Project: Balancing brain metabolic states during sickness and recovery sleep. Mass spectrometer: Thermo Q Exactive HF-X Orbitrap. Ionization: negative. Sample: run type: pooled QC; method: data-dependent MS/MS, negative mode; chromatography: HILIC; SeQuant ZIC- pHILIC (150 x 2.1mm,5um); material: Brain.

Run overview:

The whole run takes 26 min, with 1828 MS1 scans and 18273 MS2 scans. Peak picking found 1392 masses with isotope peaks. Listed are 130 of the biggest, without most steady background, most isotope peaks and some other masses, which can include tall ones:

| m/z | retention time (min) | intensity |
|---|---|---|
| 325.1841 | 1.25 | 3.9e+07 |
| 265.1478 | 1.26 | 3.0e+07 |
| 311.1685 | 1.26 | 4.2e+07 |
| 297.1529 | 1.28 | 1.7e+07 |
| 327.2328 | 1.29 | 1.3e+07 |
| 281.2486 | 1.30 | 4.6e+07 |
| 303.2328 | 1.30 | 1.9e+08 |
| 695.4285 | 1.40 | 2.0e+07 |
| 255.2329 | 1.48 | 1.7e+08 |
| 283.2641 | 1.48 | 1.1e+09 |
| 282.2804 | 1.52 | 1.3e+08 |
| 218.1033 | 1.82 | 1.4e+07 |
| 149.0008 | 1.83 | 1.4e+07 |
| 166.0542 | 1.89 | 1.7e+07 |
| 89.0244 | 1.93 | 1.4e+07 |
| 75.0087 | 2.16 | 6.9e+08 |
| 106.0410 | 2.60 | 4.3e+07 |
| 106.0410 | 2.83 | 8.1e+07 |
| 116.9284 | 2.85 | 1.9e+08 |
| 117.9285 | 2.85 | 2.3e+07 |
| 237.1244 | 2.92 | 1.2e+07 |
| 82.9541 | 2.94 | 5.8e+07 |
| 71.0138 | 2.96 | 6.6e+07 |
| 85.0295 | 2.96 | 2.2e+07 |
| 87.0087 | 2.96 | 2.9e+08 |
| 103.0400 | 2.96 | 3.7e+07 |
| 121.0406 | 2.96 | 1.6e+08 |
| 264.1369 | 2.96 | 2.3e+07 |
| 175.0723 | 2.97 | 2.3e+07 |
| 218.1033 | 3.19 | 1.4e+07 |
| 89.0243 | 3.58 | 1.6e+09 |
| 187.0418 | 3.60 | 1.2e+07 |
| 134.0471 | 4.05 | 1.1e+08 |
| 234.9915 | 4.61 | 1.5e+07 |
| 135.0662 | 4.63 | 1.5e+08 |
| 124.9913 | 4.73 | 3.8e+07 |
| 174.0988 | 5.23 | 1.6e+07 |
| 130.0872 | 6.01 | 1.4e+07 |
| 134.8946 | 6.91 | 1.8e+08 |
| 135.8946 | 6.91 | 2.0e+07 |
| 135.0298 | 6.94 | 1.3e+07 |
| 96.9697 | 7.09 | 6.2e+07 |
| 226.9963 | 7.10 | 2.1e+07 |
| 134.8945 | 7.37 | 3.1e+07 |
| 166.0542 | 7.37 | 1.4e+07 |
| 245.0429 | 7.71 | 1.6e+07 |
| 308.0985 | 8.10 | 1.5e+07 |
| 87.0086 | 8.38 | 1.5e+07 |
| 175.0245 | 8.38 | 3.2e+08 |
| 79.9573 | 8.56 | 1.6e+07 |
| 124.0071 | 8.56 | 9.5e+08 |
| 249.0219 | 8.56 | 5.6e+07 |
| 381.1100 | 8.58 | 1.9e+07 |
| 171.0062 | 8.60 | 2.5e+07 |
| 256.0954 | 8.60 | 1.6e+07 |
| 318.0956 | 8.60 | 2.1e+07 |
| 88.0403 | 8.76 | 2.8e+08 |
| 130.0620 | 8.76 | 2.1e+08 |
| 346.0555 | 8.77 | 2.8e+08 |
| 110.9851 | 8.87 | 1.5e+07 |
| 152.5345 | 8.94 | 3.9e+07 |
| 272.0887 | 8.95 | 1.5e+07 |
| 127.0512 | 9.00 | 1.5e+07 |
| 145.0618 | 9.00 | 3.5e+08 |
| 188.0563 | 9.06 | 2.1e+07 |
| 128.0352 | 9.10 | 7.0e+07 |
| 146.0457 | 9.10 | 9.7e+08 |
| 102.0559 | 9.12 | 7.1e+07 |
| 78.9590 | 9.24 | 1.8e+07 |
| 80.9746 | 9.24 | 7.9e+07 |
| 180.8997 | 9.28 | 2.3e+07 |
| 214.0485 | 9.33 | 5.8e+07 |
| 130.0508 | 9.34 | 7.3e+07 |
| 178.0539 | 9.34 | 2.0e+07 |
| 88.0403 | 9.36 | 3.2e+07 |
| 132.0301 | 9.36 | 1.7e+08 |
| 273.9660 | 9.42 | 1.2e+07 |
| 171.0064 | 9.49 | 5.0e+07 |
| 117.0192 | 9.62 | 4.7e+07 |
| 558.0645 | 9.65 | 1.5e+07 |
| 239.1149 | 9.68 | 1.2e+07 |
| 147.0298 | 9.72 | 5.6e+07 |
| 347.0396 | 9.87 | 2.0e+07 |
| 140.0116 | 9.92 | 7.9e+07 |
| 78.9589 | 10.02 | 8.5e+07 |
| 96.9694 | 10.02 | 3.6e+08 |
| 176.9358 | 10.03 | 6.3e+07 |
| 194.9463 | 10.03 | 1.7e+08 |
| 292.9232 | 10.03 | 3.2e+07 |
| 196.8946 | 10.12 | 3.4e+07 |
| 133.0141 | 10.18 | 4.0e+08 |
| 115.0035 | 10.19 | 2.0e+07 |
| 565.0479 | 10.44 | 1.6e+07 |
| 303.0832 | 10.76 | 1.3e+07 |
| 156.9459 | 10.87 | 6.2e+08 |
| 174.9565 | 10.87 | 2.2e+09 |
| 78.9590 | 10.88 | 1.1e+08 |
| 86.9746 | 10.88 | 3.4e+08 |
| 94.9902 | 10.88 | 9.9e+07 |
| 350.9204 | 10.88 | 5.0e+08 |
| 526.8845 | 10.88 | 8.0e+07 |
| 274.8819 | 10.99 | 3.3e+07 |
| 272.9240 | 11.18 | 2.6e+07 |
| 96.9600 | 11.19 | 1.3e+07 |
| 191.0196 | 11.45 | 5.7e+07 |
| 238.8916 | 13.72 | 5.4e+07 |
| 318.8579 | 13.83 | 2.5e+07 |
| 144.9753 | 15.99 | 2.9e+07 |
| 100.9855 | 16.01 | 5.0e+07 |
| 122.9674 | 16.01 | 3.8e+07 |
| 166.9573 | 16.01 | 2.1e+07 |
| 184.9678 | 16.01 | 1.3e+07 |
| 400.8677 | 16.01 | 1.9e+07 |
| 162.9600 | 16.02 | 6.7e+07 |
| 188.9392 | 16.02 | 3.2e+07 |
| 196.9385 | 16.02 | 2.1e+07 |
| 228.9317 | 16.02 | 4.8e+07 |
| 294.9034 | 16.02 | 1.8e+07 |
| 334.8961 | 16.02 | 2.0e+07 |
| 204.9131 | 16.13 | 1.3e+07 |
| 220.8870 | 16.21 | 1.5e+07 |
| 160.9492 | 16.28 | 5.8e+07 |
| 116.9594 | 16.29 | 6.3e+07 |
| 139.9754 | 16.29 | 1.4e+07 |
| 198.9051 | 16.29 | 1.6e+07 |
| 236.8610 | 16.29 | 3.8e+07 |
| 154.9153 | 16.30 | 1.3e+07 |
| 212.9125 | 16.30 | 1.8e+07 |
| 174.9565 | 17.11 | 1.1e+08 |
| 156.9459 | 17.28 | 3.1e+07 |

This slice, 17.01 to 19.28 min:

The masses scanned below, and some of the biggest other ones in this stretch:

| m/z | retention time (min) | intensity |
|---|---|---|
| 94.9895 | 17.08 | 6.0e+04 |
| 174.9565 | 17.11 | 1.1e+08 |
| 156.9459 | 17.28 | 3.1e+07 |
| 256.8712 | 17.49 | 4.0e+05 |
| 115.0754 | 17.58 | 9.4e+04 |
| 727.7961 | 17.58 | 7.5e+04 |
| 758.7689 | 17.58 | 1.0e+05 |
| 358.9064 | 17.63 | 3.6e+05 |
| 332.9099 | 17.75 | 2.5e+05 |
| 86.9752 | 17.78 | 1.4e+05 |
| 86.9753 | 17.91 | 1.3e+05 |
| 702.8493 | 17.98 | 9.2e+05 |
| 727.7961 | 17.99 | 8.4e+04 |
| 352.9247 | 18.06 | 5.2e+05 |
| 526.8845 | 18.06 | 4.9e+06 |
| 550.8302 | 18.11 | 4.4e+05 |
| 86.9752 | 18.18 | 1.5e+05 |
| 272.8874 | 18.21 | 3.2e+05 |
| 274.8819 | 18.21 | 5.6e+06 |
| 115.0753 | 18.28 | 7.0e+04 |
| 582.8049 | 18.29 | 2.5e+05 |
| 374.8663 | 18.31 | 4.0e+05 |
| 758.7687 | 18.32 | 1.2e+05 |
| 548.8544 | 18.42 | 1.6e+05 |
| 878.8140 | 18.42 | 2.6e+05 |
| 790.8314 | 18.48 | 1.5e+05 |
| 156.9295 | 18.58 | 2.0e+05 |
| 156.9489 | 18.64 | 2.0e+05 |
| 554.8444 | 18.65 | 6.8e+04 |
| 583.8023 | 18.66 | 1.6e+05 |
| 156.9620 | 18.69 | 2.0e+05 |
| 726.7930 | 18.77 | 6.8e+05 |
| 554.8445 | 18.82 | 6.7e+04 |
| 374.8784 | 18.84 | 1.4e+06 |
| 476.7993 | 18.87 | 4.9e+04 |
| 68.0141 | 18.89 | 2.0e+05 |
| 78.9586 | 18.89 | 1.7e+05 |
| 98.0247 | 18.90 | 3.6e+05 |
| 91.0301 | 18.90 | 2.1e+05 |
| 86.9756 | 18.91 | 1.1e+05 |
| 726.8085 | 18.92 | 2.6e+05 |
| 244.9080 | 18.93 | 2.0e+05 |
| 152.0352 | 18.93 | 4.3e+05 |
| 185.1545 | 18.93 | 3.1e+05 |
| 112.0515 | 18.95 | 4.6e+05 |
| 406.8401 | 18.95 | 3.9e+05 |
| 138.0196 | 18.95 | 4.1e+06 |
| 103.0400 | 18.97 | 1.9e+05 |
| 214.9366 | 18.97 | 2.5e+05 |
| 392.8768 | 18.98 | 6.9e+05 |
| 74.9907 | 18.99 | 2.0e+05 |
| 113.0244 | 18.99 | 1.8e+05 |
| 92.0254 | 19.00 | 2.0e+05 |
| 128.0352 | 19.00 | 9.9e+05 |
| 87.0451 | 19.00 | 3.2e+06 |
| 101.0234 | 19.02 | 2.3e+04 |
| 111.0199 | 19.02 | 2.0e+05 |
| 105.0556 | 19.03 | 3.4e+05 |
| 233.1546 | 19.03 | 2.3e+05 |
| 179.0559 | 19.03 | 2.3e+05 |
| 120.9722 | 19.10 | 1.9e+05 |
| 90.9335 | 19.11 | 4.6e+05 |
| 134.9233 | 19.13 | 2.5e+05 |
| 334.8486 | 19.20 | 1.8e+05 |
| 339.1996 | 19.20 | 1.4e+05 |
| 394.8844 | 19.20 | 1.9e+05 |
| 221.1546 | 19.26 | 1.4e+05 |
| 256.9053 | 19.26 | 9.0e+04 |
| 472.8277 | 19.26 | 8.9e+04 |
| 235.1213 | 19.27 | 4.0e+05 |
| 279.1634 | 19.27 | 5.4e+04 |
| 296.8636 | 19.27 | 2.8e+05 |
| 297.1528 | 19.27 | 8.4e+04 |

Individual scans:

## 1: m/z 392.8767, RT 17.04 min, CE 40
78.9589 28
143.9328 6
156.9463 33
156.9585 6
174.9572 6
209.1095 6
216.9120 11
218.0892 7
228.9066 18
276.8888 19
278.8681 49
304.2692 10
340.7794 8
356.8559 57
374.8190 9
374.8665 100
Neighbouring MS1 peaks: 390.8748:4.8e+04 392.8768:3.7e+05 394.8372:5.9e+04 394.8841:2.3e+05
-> Reads as inorganic or metal-containing ion. Confidence 0.80.

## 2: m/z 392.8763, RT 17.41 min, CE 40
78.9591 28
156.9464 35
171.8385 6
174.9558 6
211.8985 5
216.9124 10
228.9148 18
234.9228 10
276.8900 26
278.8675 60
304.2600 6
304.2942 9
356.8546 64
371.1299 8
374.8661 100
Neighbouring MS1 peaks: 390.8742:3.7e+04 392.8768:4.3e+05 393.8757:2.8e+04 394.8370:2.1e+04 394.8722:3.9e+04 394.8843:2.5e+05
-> Reads as inorganic or metal-containing ion. Confidence 0.80.

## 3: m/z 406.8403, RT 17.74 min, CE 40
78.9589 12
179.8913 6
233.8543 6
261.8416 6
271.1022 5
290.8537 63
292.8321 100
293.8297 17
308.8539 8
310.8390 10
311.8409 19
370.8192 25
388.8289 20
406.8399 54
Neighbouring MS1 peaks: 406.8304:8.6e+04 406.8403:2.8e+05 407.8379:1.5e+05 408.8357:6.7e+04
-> Reads as inorganic or metal-containing ion. Confidence 0.80.

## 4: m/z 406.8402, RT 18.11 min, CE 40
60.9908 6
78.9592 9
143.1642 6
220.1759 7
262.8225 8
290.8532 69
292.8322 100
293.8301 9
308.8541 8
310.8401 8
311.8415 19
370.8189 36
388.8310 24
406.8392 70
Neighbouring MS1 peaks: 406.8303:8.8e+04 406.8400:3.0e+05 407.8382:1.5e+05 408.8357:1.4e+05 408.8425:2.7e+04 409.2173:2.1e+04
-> Reads as inorganic or metal-containing ion. Confidence 0.80.

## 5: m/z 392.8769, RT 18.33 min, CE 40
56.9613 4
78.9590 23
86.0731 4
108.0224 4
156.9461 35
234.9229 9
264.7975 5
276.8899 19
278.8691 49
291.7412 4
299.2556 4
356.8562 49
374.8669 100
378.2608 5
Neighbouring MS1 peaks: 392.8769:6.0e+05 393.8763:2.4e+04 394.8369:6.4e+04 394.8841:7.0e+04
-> Reads as inorganic or metal-containing ion. Confidence 0.80.

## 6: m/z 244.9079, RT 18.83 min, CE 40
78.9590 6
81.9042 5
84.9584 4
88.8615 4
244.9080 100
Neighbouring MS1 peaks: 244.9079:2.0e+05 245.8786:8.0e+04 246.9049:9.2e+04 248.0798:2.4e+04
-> Ion formula probably C8Cl3N2O-.

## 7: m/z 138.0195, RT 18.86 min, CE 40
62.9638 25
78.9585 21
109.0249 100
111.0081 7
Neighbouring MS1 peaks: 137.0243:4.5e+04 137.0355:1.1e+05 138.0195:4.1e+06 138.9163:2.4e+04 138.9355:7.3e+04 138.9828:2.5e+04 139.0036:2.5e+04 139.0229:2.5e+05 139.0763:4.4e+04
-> Ion C6H4NO3-, likely [M-H]- of C6H5NO3; structure open. Some main peaks are unassigned, so the spectrum may be mixed.

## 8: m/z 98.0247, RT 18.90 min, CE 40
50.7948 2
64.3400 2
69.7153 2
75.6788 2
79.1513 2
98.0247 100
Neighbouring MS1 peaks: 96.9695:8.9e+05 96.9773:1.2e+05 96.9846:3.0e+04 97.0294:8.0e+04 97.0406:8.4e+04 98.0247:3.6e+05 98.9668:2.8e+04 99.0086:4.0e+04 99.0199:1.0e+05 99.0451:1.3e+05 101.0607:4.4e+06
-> The ion is C4H4NO2-. A better scan would help confirm this.

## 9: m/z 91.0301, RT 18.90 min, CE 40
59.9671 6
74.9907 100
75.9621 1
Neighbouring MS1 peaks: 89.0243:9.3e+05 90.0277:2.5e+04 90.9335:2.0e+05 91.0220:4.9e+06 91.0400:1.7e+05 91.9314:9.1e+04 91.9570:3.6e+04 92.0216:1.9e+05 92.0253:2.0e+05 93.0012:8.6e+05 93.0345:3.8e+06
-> The ion is C5H3N2-. This ion alone may not settle the call. Some main peaks are unassigned, so the spectrum may be mixed. The spectrum may be mixed.

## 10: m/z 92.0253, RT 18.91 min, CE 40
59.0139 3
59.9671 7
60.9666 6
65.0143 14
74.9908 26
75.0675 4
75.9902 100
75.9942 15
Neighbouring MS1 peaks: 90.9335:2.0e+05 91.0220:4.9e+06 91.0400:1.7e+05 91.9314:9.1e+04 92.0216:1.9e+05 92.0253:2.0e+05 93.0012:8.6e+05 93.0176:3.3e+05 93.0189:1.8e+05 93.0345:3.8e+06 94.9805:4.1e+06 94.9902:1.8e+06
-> Ion formula probably C4H2N3-. May be an in-source fragment. Some main peaks are unassigned, so the spectrum may be mixed. The spectrum may be mixed.

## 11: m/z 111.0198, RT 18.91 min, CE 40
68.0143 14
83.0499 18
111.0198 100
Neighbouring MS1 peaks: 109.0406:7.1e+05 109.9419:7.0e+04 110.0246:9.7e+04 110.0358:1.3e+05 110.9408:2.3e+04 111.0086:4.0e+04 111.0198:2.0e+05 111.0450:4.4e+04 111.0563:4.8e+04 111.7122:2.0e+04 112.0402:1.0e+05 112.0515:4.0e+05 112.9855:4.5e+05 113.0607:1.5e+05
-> Ion C4H3N2O2-, likely [M-H]- of C4H4N2O2; structure open.

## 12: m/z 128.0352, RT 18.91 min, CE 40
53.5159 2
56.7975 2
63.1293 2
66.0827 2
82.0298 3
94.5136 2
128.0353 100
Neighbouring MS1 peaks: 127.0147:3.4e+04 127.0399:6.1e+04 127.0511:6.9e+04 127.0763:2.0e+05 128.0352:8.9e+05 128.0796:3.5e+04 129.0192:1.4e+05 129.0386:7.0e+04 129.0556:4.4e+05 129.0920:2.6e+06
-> The ion is C5H6NO3-.

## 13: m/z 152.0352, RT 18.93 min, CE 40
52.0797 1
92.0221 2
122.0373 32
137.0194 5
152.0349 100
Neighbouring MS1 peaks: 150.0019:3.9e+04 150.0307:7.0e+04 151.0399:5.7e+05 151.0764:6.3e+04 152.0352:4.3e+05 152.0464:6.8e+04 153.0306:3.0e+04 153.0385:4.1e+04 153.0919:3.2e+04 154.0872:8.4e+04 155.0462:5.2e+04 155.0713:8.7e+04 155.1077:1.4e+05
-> Ion C7H6NO3-, likely [M-H]- of C7H7NO3; structure open.

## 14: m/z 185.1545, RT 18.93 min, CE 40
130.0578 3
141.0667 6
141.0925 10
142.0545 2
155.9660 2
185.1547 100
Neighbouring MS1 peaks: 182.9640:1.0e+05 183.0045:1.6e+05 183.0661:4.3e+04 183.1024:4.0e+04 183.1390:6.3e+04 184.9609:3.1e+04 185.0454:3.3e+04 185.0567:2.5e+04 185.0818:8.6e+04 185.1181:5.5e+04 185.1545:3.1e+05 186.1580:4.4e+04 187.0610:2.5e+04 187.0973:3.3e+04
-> Ion C11H21O2-, likely [M-H]- of C11H22O2; structure open.

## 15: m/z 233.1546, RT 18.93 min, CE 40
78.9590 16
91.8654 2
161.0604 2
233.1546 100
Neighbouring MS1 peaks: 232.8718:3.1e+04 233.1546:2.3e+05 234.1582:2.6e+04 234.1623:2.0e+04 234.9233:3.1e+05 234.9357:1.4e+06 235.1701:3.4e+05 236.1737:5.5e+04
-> The ion is C15H21O2-. A better scan would help confirm this.

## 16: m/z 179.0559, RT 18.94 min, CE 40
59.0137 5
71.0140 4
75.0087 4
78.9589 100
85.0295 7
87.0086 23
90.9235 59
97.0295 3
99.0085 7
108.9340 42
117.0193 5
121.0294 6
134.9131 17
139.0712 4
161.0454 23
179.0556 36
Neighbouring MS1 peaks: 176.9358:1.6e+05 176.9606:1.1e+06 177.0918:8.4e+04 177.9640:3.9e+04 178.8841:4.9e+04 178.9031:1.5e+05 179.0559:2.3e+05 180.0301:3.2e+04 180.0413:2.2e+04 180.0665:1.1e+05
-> The ion is C6H11O6-. Some main peaks are unassigned, so the spectrum may be mixed.

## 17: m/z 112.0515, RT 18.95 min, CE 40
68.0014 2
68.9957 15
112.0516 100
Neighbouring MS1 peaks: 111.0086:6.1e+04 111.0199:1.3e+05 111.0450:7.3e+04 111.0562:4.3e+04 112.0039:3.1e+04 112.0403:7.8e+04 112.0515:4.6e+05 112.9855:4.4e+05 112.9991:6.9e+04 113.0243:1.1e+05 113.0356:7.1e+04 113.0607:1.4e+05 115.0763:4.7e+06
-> Ion formula probably C4H6N3O-.

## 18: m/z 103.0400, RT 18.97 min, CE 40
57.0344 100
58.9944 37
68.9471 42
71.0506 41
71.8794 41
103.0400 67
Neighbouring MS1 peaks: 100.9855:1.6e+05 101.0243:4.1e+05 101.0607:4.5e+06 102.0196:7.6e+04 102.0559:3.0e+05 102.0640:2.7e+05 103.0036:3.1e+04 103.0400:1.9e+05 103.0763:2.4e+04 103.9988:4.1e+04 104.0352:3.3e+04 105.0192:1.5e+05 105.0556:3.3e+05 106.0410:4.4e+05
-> The ion is C4H7O3-.

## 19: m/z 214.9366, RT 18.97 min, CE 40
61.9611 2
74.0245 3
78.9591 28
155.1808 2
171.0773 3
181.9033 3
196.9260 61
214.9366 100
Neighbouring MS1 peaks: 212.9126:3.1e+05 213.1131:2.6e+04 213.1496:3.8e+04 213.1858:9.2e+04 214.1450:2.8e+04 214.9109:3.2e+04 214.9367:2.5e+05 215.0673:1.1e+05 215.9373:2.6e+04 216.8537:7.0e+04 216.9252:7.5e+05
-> Reads as inorganic or metal-containing ion. Confidence 0.80.

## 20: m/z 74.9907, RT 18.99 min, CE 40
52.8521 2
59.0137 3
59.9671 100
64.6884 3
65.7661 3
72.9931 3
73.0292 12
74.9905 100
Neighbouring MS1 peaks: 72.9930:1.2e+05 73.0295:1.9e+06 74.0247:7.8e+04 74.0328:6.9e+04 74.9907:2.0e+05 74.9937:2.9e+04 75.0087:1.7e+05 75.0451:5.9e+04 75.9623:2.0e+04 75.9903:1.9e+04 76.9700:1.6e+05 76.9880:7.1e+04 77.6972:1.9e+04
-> Ion C2H3OS-, likely [M-H]- of C2H4OS; structure open. Confidence 0.88. The spectrum may be mixed.
Candidates for C2H4OS [M-H]-, with the chance of each:
55% Thioacetic acid, CC(=O)S
45% something else

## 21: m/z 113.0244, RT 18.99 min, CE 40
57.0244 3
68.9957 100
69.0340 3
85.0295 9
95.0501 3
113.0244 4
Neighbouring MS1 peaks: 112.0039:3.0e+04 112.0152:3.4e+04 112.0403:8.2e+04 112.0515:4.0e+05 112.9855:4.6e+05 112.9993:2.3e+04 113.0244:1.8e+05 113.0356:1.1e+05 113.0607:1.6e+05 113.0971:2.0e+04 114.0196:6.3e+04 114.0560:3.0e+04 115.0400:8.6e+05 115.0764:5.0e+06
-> Ion C5H5O3-, likely [M-H]- of C5H6O3; structure open. Some main peaks are unassigned, so the spectrum may be mixed. The spectrum may be mixed.

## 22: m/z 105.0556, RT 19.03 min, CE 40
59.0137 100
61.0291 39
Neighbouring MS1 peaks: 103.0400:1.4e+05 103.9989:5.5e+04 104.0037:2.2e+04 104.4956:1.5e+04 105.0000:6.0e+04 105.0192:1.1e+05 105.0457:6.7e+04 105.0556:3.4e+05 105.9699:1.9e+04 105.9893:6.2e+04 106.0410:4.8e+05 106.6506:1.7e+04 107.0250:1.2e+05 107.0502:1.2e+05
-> [M-H]- of C4H10O3; a weak lead is Diethylene glycol, OCCOCCO or something close to it. Confidence 0.51. Likely class: Organooxygen compounds.
Candidates for C4H10O3 [M-H]-, with the chance of each:
45% Diethylene glycol, OCCOCCO
55% something else
Peak assignments:
61.0291 C2H5O2- loss of C2H4O
59.0137 C2H3O2- loss of C2H6O

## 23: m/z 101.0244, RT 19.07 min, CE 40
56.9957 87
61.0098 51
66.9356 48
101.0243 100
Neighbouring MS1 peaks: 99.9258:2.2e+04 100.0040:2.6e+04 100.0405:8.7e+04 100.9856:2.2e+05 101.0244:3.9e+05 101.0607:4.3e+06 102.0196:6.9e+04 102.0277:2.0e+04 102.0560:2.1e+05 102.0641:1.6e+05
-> The ion is C4H5O3-. The spectrum may be mixed.

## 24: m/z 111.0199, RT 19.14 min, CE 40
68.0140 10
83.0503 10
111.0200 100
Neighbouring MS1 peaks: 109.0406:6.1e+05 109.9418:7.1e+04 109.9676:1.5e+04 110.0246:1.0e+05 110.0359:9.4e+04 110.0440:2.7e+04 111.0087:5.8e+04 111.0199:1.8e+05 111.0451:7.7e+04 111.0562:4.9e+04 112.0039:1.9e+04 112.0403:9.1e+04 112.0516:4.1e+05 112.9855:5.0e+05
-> Ion C4H3N2O2-, likely [M-H]- of C4H4N2O2; structure open. The spectrum may be mixed.

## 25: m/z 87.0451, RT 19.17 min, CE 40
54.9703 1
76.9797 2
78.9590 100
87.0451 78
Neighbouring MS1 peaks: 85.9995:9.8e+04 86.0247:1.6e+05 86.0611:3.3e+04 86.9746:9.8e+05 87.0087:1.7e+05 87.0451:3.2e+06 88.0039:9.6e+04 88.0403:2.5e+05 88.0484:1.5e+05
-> Ion formula probably C4H7O2-. Some main peaks are unassigned, so the spectrum may be mixed.

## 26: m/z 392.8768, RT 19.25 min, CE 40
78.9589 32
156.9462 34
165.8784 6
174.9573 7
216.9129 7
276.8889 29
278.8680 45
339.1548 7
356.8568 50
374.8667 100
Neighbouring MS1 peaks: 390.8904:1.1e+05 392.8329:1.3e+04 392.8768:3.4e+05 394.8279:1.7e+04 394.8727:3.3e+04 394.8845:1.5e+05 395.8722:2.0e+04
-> Reads as inorganic or metal-containing ion. Confidence 0.80.

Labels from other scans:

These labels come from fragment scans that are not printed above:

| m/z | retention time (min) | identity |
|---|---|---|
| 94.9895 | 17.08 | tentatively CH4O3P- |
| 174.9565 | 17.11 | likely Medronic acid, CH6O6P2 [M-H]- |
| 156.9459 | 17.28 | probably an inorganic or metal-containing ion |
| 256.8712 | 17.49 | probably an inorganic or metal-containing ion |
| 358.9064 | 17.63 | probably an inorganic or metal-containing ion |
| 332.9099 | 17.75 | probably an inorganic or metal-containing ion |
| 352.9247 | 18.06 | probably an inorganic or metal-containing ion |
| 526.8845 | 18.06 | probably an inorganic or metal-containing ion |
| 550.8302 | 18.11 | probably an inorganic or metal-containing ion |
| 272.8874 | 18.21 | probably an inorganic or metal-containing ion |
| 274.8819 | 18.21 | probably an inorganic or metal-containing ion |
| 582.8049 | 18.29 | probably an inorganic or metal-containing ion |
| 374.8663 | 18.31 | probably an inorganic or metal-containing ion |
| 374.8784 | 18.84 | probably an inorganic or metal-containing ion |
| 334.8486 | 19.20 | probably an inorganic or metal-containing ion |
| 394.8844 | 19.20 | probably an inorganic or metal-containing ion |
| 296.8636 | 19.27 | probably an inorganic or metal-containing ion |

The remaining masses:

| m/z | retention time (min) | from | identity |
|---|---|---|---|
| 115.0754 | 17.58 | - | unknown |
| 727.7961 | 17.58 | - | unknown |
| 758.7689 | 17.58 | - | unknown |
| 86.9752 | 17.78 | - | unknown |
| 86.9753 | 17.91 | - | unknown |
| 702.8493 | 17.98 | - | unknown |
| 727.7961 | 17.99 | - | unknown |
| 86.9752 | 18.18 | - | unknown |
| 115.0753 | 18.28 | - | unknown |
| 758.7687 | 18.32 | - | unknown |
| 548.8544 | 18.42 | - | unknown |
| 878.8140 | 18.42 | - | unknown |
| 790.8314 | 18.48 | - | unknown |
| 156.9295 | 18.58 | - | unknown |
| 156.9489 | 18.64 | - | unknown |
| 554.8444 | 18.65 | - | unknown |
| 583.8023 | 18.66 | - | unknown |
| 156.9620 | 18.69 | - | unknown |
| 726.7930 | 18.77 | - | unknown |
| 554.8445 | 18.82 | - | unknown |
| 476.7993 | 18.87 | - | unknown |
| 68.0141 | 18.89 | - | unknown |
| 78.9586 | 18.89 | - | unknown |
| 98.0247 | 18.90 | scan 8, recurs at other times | probably C4H4NO2- (perhaps background, or a peak's tail) |
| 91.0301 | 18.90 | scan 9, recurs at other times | probably C5H3N2- (the spectrum may be mixed) (perhaps background, or a peak's tail) |
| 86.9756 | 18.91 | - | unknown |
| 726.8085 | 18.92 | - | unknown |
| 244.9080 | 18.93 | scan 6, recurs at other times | tentatively C8Cl3N2O- (perhaps background, or a peak's tail) |
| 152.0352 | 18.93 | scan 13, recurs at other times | probably C7H7NO3 [M-H]- (perhaps background, or a peak's tail) |
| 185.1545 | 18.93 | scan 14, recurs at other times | probably C11H22O2 [M-H]- (perhaps background, or a peak's tail) |
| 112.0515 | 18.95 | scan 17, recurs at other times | tentatively C4H6N3O- (perhaps background, or a peak's tail) |
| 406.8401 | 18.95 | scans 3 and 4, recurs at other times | probably an inorganic or metal-containing ion (perhaps background, or a peak's tail) |
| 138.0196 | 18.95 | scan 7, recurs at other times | probably C6H5NO3 [M-H]- (the spectrum may be mixed) (perhaps background, or a peak's tail) |
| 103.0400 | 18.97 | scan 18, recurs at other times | probably C4H7O3- (perhaps background, or a peak's tail) |
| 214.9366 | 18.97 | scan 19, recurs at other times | probably an inorganic or metal-containing ion (perhaps background, or a peak's tail) |
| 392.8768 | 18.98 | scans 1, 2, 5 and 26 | probably an inorganic or metal-containing ion |
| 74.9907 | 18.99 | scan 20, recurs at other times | probably C2H4OS [M-H]- (the spectrum may be mixed) (perhaps background, or a peak's tail) |
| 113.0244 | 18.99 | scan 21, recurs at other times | probably C5H6O3 [M-H]- (the spectrum may be mixed) (perhaps background, or a peak's tail) |
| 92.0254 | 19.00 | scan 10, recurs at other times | tentatively C4H2N3- (the spectrum may be mixed) (perhaps background, or a peak's tail) |
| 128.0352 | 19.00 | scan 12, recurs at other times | probably C5H6NO3- (perhaps background, or a peak's tail) |
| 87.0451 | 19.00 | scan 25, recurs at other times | tentatively C4H7O2- (the spectrum may be mixed) (perhaps background, or a peak's tail) |
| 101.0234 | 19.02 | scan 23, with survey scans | probably an isotope peak of 99.0281, and not the ion that its scan alone suggests |
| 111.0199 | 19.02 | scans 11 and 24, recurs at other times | probably C4H4N2O2 [M-H]- (perhaps background, or a peak's tail) |
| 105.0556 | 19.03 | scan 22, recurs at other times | tentatively Diethylene glycol or an isomer, C4H10O3 [M-H]-, usually a lab contaminant (perhaps background, or a peak's tail) |
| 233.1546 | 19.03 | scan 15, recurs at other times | probably C15H21O2- (perhaps background, or a peak's tail) |
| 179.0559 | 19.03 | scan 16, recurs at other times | probably C6H11O6- (the spectrum may be mixed) (perhaps background, or a peak's tail) |
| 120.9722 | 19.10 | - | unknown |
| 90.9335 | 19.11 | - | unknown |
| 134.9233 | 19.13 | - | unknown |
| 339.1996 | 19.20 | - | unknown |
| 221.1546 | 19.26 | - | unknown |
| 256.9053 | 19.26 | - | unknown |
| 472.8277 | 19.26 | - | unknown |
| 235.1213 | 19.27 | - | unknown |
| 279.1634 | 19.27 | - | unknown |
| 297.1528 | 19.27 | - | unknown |